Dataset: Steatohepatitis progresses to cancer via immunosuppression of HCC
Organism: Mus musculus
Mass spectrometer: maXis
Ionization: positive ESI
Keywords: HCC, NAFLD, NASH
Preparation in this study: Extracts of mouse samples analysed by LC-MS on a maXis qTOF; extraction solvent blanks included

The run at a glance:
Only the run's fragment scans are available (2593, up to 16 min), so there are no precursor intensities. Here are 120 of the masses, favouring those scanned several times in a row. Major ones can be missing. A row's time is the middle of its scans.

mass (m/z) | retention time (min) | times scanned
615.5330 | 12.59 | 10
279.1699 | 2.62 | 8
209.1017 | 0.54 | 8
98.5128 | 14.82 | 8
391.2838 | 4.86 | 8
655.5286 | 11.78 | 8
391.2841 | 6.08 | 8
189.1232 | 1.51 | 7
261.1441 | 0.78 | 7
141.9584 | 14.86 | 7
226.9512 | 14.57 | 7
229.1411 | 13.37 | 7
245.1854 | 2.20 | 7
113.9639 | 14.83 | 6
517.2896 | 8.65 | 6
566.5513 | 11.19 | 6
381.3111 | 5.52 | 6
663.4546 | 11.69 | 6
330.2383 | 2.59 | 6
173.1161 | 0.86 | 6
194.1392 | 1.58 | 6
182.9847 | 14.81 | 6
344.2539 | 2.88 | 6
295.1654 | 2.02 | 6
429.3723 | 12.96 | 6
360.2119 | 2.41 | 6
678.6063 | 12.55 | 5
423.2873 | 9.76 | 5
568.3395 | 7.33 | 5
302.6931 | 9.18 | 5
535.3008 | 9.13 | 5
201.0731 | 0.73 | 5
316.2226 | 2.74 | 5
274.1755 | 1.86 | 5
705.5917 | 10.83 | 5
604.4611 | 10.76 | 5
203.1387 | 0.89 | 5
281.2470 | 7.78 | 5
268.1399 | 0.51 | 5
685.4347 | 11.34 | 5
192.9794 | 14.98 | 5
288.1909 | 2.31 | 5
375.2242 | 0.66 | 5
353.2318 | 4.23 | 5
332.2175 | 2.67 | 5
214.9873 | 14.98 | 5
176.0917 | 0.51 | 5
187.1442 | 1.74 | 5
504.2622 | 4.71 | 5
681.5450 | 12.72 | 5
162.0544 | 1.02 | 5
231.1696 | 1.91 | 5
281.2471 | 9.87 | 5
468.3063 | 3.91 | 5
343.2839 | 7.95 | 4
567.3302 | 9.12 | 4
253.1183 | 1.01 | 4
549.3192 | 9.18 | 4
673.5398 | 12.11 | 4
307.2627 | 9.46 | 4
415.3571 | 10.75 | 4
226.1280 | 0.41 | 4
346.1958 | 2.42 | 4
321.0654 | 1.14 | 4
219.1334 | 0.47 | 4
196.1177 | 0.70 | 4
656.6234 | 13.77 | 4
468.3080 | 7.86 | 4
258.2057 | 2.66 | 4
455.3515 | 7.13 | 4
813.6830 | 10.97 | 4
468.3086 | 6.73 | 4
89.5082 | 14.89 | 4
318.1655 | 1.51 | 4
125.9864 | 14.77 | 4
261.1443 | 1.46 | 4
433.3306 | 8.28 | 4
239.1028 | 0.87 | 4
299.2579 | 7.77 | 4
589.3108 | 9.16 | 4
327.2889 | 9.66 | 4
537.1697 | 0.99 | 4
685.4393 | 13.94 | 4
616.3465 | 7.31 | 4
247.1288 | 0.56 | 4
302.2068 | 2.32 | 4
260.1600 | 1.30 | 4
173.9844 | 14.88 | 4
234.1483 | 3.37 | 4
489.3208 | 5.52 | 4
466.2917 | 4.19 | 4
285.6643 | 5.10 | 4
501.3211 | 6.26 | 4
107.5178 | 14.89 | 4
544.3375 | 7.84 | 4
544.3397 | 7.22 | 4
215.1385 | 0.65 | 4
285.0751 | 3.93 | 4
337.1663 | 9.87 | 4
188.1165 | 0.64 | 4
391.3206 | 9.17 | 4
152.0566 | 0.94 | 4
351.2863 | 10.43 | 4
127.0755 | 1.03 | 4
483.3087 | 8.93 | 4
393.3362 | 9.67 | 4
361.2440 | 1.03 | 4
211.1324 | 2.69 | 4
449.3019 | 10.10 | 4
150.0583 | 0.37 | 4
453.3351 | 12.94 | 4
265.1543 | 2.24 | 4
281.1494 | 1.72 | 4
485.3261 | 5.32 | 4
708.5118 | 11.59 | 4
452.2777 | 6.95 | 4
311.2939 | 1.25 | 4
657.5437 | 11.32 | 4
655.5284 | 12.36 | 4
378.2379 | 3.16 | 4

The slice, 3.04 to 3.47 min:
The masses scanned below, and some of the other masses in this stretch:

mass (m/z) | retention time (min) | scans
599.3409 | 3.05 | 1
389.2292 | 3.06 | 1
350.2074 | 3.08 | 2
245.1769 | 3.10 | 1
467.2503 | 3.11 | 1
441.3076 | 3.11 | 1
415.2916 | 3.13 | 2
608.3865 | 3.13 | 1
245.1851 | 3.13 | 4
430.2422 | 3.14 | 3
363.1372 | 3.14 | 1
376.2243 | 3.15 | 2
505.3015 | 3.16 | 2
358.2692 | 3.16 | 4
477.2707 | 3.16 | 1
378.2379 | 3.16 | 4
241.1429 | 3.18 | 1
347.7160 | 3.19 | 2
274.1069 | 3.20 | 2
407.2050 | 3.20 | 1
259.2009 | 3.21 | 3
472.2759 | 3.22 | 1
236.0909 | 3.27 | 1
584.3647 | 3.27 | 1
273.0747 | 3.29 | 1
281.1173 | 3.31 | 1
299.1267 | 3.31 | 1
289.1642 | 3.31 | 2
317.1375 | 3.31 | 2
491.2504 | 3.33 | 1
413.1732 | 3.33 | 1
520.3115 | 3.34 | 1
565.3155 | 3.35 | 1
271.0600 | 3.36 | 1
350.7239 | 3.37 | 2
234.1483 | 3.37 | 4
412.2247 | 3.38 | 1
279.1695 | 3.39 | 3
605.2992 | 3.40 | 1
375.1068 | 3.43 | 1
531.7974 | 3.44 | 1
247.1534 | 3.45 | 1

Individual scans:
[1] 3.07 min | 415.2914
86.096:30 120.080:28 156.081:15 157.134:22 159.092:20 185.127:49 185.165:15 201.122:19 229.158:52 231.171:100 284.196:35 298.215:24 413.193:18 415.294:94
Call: Small ions: 159.092 C10H11N2+, 157.134 C8H17N2O+, 156.081 C11H10N+, 120.080 C8H10N+, 86.096 C5H12N+. Possible markers: 159.092 (tryptophan immonium), 120.080 (phenylalanine immonium), 86.096 (leucine or isoleucine immonium).

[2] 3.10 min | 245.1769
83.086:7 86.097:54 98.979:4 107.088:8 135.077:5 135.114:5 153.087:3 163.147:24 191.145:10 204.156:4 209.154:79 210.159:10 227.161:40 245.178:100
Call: Mass differences fit 3 H2O to 191.145. Small ions: 83.086 C6H11+.

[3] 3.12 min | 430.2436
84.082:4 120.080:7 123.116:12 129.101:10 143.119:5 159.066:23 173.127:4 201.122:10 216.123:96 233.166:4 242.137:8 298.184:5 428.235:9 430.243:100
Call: [M+H]+ of C21H35NO8; best candidate, uncertain: COC(=O)CCC(=O)OCCN1C(C)(C)CC(OC(=O)CCC(=O)OC)CC1(C)C. Confidence 0.63. Likely class: Carboxylic acids and derivatives. This scan alone may not settle the call.
Peak assignments:
- 123.116 C9H15+
- 159.066 C7H11O4+
- 216.123 C10H18NO4+
- 430.243 C21H36NO8+ precursor
Ranked candidates for C21H35NO8 [M+H]+:
- COC(=O)CCC(=O)OCCN1C(C)(C)CC(OC(=O)CCC(=O)OC)CC1(C)C (63%)
- not listed (37%)

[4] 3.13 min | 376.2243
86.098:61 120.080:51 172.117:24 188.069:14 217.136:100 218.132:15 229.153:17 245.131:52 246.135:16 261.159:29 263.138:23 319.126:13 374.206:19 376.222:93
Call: The ion is C20H30N3O4+. This scan alone may not settle the call.

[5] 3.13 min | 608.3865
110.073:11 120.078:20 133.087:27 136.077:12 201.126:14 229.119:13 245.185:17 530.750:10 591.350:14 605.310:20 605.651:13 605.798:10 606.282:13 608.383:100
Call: Ion formula probably C26H58NO14+. This scan alone may not settle the call.

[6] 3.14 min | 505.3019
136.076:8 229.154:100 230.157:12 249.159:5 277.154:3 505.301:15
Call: Tentatively CCC(C)C(NC(=O)C1CCCN1C(=O)C(NC(=O)C(N)Cc1ccc(O)cc1)C(C)CC)C(=O)O or a related isomer (C26H40N4O6, [M+H]+). Confidence 0.53. Likely class: Polypeptides.
Peak assignments:
- 136.076 C8H10NO+
- 229.154 C11H21N2O3+
- 249.159 C14H21N2O2+
- 505.301 C26H41N4O6+ precursor
Ranked candidates for C26H40N4O6 [M+H]+:
- CCC(C)C(NC(=O)C1CCCN1C(=O)C(NC(=O)C(N)Cc1ccc(O)cc1)C(C)CC)C(=O)O (38%)
- CCC(C)C(NC(=O)C1CCCN1C(=O)C(CC(C)C)NC(=O)C(N)Cc1ccc(O)cc1)C(=O)O (in silico) (3%)
- CCC(C)C(NC(=O)C(N)Cc1ccc(O)cc1)C(=O)N1CCCC1C(=O)NC(CC(C)C)C(=O)O (in silico) (3%)
- not listed (56%)

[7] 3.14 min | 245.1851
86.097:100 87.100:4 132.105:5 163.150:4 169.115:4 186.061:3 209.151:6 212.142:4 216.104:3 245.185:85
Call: Tentatively Leucylleucine, CC(C)CC(N)C(=O)NC(CC(C)C)C(=O)O or a related isomer (C12H24N2O3, [M+H]+). Confidence 0.56. Likely class: Carboxylic acids and derivatives.
Peak assignments:
- 86.097 C5H12N+ loss of C7H13NO3
- 245.185 C12H25N2O3+ precursor
Ranked candidates for C12H24N2O3 [M+H]+:
- Leucylleucine, CC(C)CC(N)C(=O)NC(CC(C)C)C(=O)O (30%)
- H-Leu-Ile-OH, CCC(C)C(NC(=O)C(N)CC(C)C)C(=O)O (10%)
- H-Ile-Leu-OH, CCC(C)C(N)C(=O)NC(CC(C)C)C(=O)O (6%)
- not listed (54%)

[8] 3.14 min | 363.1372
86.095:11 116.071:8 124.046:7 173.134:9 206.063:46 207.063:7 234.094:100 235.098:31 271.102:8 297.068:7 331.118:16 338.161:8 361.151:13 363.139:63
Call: Mass differences fit C5H7NO3 to 234.094. Small ions: 116.071 C5H10NO2+.

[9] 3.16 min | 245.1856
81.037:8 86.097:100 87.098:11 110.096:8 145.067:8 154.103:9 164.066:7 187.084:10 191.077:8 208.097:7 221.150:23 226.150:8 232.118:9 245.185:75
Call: Tentatively Leucylleucine, CC(C)CC(N)C(=O)NC(CC(C)C)C(=O)O or a related isomer (C12H24N2O3, [M+H]+). Confidence 0.56. Likely class: Carboxylic acids and derivatives.
Peak assignments:
- 86.097 C5H12N+ loss of C7H13NO3
- 110.096 C7H12N+ loss of C5H13NO3
- 245.185 C12H25N2O3+ precursor
Ranked candidates for C12H24N2O3 [M+H]+:
- Leucylleucine, CC(C)CC(N)C(=O)NC(CC(C)C)C(=O)O (26%)
- H-Leu-Ile-OH, CCC(C)C(NC(=O)C(N)CC(C)C)C(=O)O (9%)
- not listed (65%)

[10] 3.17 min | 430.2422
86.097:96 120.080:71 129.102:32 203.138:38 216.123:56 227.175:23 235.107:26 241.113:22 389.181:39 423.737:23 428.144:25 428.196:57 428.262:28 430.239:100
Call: Small ions: 129.102 C6H13N2O+, 120.080 C8H10N+, 86.097 C5H12N+. Possible markers: 120.080 (phenylalanine immonium), 86.097 (leucine or isoleucine immonium).

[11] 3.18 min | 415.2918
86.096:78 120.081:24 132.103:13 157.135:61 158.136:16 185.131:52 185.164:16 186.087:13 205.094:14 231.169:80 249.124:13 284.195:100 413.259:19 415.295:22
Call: Ion C20H39N4O5+, likely [M+H]+ of C20H38N4O5; structure open. This scan alone may not settle the call. Confidence 0.71.
Peak assignments:
- 86.096 C5H12N+
- 120.081 C8H10N+
- 185.164 C10H21N2O+
- 186.087 C7H12N3O3+
- 205.094 C6H13N4O4+
- 231.169 C11H23N2O3+ loss of C9H16N2O2
- 284.195 C14H26N3O3+ loss of C6H13NO2
- 415.295 C20H39N4O5+ precursor

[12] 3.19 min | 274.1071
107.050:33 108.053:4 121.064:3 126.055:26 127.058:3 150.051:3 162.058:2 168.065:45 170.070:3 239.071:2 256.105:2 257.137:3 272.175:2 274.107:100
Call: Likely COc1ccc(CNc2cc(C(=O)O)ccc2O)cc1 (C15H15NO4, [M+H]+). Confidence 0.79. Likely class: Benzene and substituted derivatives.
Peak assignments:
- 107.050 C7H7O+ hydroxybenzyl
- 121.064 C8H9O+ methoxybenzyl
- 126.055 C6H8NO2+ loss of C9H8O2
- 168.065 C8H10NO3+ (*CNc1cc(C(=O)O)ccc1O)
- 274.107 C15H16NO4+ precursor
Ranked candidates for C15H15NO4 [M+H]+:
- COc1ccc(CNc2cc(C(=O)O)ccc2O)cc1 (79%)
- 3-[(4-hydroxyphenyl)methylamino]-4-methoxybenzoic acid, COc1ccc(C(=O)O)cc1NCc1ccc(O)cc1 (3%)
- not listed (18%)

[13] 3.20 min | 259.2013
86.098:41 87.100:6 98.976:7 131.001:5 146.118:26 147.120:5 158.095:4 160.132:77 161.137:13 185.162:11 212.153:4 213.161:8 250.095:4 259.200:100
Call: Ion C13H27N2O3+, likely [M+H]+ of C13H26N2O3; structure open. Confidence 0.85. Likely class: Carboxylic acids and derivatives. This scan alone may not settle the call.
Peak assignments:
- 146.118 C7H16NO2+ loss of C6H11NO
- 160.132 C8H18NO2+ loss of C5H9NO
- 213.161 C11H21N2O2+ loss of C2H6O
- 259.200 C13H27N2O3+ precursor

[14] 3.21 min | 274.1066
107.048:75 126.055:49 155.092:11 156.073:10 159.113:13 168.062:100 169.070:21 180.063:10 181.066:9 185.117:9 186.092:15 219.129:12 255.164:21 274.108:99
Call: Ion C15H16NO4+, likely [M+H]+ of C15H15NO4; structure open.

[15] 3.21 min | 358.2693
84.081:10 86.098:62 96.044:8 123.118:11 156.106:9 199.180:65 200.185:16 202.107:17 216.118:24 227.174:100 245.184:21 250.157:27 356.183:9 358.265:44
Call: The ion is C18H36N3O4+. This scan alone may not settle the call.

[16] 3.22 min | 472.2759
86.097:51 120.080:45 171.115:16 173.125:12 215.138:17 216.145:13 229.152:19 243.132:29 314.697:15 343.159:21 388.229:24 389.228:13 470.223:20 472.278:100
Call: Small ions: 120.080 C8H10N+, 86.097 C5H12N+. Possible markers: 120.080 (phenylalanine immonium), 86.097 (leucine or isoleucine immonium).

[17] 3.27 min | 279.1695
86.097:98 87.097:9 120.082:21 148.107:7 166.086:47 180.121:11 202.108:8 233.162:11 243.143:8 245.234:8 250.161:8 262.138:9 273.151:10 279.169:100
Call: Ion C15H23N2O3+, likely [M+H]+ of C15H22N2O3; structure open. Confidence 0.88. Likely class: Carboxylic acids and derivatives.
Peak assignments:
- 86.097 C5H12N+ loss of C10H11NO3
- 166.086 C9H12NO2+ loss of C6H11NO
- 279.169 C15H23N2O3+ precursor
Ranked candidates for C15H22N2O3 [M+H]+:
- H-Leu-Phe-OH, CC(C)CC(N)C(=O)NC(Cc1ccccc1)C(=O)O (10%)
- H-Ile-Phe, CCC(C)C(N)C(=O)NC(Cc1ccccc1)C(=O)O (4%)
- not listed (86%)

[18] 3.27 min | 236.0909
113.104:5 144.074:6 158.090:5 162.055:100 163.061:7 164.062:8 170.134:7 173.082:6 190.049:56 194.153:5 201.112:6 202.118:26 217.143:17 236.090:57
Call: Ion formula probably C12H14NO4+. Confidence 0.57.
Peak assignments:
- 162.055 C9H8NO2+ loss of C3H6O2
- 190.049 C10H8NO3+ loss of C2H6O
- 236.090 C12H14NO4+ precursor

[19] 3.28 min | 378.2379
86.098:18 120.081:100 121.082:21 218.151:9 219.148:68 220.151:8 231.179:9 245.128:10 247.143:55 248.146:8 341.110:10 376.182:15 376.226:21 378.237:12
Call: Ion C20H32N3O4+, likely [M+H]+ of C20H31N3O4; structure open. Confidence 0.81.
Peak assignments:
- 120.081 C8H10N+
- 245.128 C14H17N2O2+ loss of C6H15NO2
- 247.143 C14H19N2O2+ loss of C6H13NO2
- 378.237 C20H32N3O4+ precursor
Ranked candidates for C20H31N3O4 [M+H]+:
- Phe-Val-Leu, CC(C)CC(NC(=O)C(NC(=O)C(N)Cc1ccccc1)C(C)C)C(=O)O (20%)
- Phe-Val-Ile, CCC(C)C(NC(=O)C(NC(=O)C(N)Cc1ccccc1)C(C)C)C(=O)O (16%)
- Leu-Phe-Val, CC(C)CC(N)C(=O)NC(Cc1ccccc1)C(=O)NC(C(=O)O)C(C)C (3%)
- not listed (61%)

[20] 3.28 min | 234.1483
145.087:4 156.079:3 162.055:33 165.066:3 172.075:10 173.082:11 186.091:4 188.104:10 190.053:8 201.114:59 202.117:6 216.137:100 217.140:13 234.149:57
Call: The ion is C14H20NO2+. This scan alone may not settle the call. Confidence 0.98.
Peak assignments:
- 162.055 C9H8NO2+ loss of C5H12
- 172.075 C11H10NO+
- 186.091 C12H12NO+
- 216.137 C14H18NO+ loss of H2O
- 234.149 C14H20NO2+ precursor

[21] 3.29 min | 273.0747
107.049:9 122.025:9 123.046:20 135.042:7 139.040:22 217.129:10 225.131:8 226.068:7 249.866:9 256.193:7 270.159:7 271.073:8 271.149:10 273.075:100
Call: Ion formula probably C15H13O5+. This scan alone may not settle the call.

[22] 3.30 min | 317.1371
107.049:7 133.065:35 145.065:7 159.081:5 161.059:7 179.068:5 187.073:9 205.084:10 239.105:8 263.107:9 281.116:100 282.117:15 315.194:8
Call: Ion C18H21O5+, likely [M+H]+ of C18H20O5; structure open. Confidence 0.97.
Peak assignments:
- 107.049 C7H7O+
- 133.065 C9H9O+ loss of C9H12O4
- 145.065 C10H9O+ loss of C8H12O4
- 159.081 C11H11O+ loss of C7H10O4
- 161.059 C10H9O2+ loss of C8H12O3
- 239.105 C16H15O2+ loss of C2H6O3
- 263.107 C18H15O2+ loss of 3 H2O
- 281.116 C18H17O3+ loss of 2 H2O

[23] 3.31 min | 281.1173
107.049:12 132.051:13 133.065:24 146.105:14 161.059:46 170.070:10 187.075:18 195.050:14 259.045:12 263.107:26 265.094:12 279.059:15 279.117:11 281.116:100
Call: The ion is C18H17O3+.

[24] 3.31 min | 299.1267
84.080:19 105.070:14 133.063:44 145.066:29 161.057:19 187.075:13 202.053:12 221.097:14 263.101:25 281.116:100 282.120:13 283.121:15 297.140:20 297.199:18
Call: Mass differences fit H2O to 281.116. Small ions: 105.070 C8H9+, 84.080 C5H10N+. Possible markers: 84.080 (lysine or pipecolate immonium).

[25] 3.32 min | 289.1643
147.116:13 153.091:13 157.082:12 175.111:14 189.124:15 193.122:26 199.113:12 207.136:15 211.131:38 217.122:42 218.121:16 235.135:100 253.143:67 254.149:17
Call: Ion formula probably C14H25O6+.

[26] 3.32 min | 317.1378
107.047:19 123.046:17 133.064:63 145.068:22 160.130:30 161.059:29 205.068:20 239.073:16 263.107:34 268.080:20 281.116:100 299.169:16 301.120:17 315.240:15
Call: Ion C18H21O5+, likely [M+H]+ of C18H20O5; structure open. Much of the strong signal is not assigned to this ion.

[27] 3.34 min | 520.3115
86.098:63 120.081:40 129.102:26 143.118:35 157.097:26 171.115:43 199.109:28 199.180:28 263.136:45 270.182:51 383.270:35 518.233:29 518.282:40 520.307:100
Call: Ion C24H43N5NaO6+, likely [M+Na]+ of C24H43N5O6; structure open. Another ion of the same compound would help confirm this. Confidence 0.70.
Peak assignments:
- 120.081 C8H10N+
- 129.102 C6H13N2O+
- 143.118 C7H15N2O+
- 157.097 C7H13N2O2+
- 199.109 C12H16NaO+
- 199.180 C11H23N2O+
- 263.136 C12H20N2NaO3+
- 270.182 C16H25NNaO+
- 520.307 C24H43N5NaO6+ precursor

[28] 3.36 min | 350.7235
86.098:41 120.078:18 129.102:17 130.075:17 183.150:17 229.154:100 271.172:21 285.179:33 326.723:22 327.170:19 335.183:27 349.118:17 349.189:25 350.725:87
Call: Small ions: 129.102 C6H13N2O+.

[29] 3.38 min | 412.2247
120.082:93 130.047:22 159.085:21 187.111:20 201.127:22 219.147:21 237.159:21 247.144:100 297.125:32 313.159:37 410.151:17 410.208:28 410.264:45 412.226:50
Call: Unassigned.

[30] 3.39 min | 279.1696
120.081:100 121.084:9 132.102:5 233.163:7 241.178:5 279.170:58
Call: Tentatively Phenylalanylisoleucine, CCC(C)C(NC(=O)C(N)Cc1ccccc1)C(=O)O or a related isomer (C15H22N2O3, [M+H]+). Confidence 0.53. Likely class: Carboxylic acids and derivatives. This scan alone may not settle the call.
Peak assignments:
- 120.081 C8H10N+ loss of C7H13NO3
- 132.102 C6H14NO2+ loss of C9H9NO
- 279.170 C15H23N2O3+ precursor

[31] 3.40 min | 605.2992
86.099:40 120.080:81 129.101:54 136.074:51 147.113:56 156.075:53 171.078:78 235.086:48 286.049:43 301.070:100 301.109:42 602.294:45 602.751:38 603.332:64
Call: Small ions: 147.113 C6H15N2O2+.

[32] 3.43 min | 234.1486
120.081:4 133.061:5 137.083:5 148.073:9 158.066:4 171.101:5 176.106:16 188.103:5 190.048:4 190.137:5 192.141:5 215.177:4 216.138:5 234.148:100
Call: The ion is C14H20NO2+.

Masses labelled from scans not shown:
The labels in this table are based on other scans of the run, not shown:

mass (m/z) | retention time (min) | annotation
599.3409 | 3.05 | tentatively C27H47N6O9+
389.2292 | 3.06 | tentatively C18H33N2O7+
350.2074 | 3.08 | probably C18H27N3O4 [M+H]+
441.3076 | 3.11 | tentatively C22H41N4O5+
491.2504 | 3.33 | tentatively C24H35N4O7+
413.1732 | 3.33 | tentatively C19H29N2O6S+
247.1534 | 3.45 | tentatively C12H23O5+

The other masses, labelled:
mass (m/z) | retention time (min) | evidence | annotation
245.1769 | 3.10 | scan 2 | not assigned
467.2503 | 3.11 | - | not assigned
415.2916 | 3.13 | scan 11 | probably C20H38N4O5 [M+H]+
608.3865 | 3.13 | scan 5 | tentatively C26H58NO14+
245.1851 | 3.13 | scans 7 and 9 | tentatively Leucylleucine or an isomer, C12H24N2O3 [M+H]+
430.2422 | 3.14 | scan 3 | tentatively COC(=O)CCC(=O)OCCN1C(C)(C)CC(OC(=O)CCC(=O)OC)CC1(C)C, C21H35NO8 [M+H]+, usually a lab contaminant
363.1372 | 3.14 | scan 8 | not assigned
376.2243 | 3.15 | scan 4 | probably C20H30N3O4+
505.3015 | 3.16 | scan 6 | tentatively CCC(C)C(NC(=O)C1CCCN1C(=O)C(NC(=O)C(N)Cc1ccc(O)cc1)C(C)CC)C(=O)O or an isomer, C26H40N4O6 [M+H]+
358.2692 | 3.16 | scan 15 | probably C18H36N3O4+
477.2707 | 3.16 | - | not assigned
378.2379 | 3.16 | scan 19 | probably C20H31N3O4 [M+H]+
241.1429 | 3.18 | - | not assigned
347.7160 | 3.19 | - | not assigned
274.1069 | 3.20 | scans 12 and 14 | likely COc1ccc(CNc2cc(C(=O)O)ccc2O)cc1, C15H15NO4 [M+H]+
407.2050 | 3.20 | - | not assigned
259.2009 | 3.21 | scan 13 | probably C13H26N2O3 [M+H]+
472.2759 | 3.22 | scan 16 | not assigned
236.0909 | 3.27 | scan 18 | tentatively C12H14NO4+
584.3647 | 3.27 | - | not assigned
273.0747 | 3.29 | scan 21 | tentatively C15H13O5+
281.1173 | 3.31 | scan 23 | probably C18H17O3+
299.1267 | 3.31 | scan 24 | not assigned
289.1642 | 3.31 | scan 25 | tentatively C14H25O6+
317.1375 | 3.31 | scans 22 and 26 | probably C18H20O5 [M+H]+
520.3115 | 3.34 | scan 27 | probably C24H43N5O6 [M+Na]+
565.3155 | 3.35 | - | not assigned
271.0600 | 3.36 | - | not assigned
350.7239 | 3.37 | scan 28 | not assigned
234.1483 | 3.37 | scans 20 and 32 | probably C14H20NO2+
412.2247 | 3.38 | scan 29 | not assigned
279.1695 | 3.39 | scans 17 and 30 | tentatively Phenylalanylisoleucine or an isomer, C15H22N2O3 [M+H]+
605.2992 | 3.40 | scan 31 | not assigned
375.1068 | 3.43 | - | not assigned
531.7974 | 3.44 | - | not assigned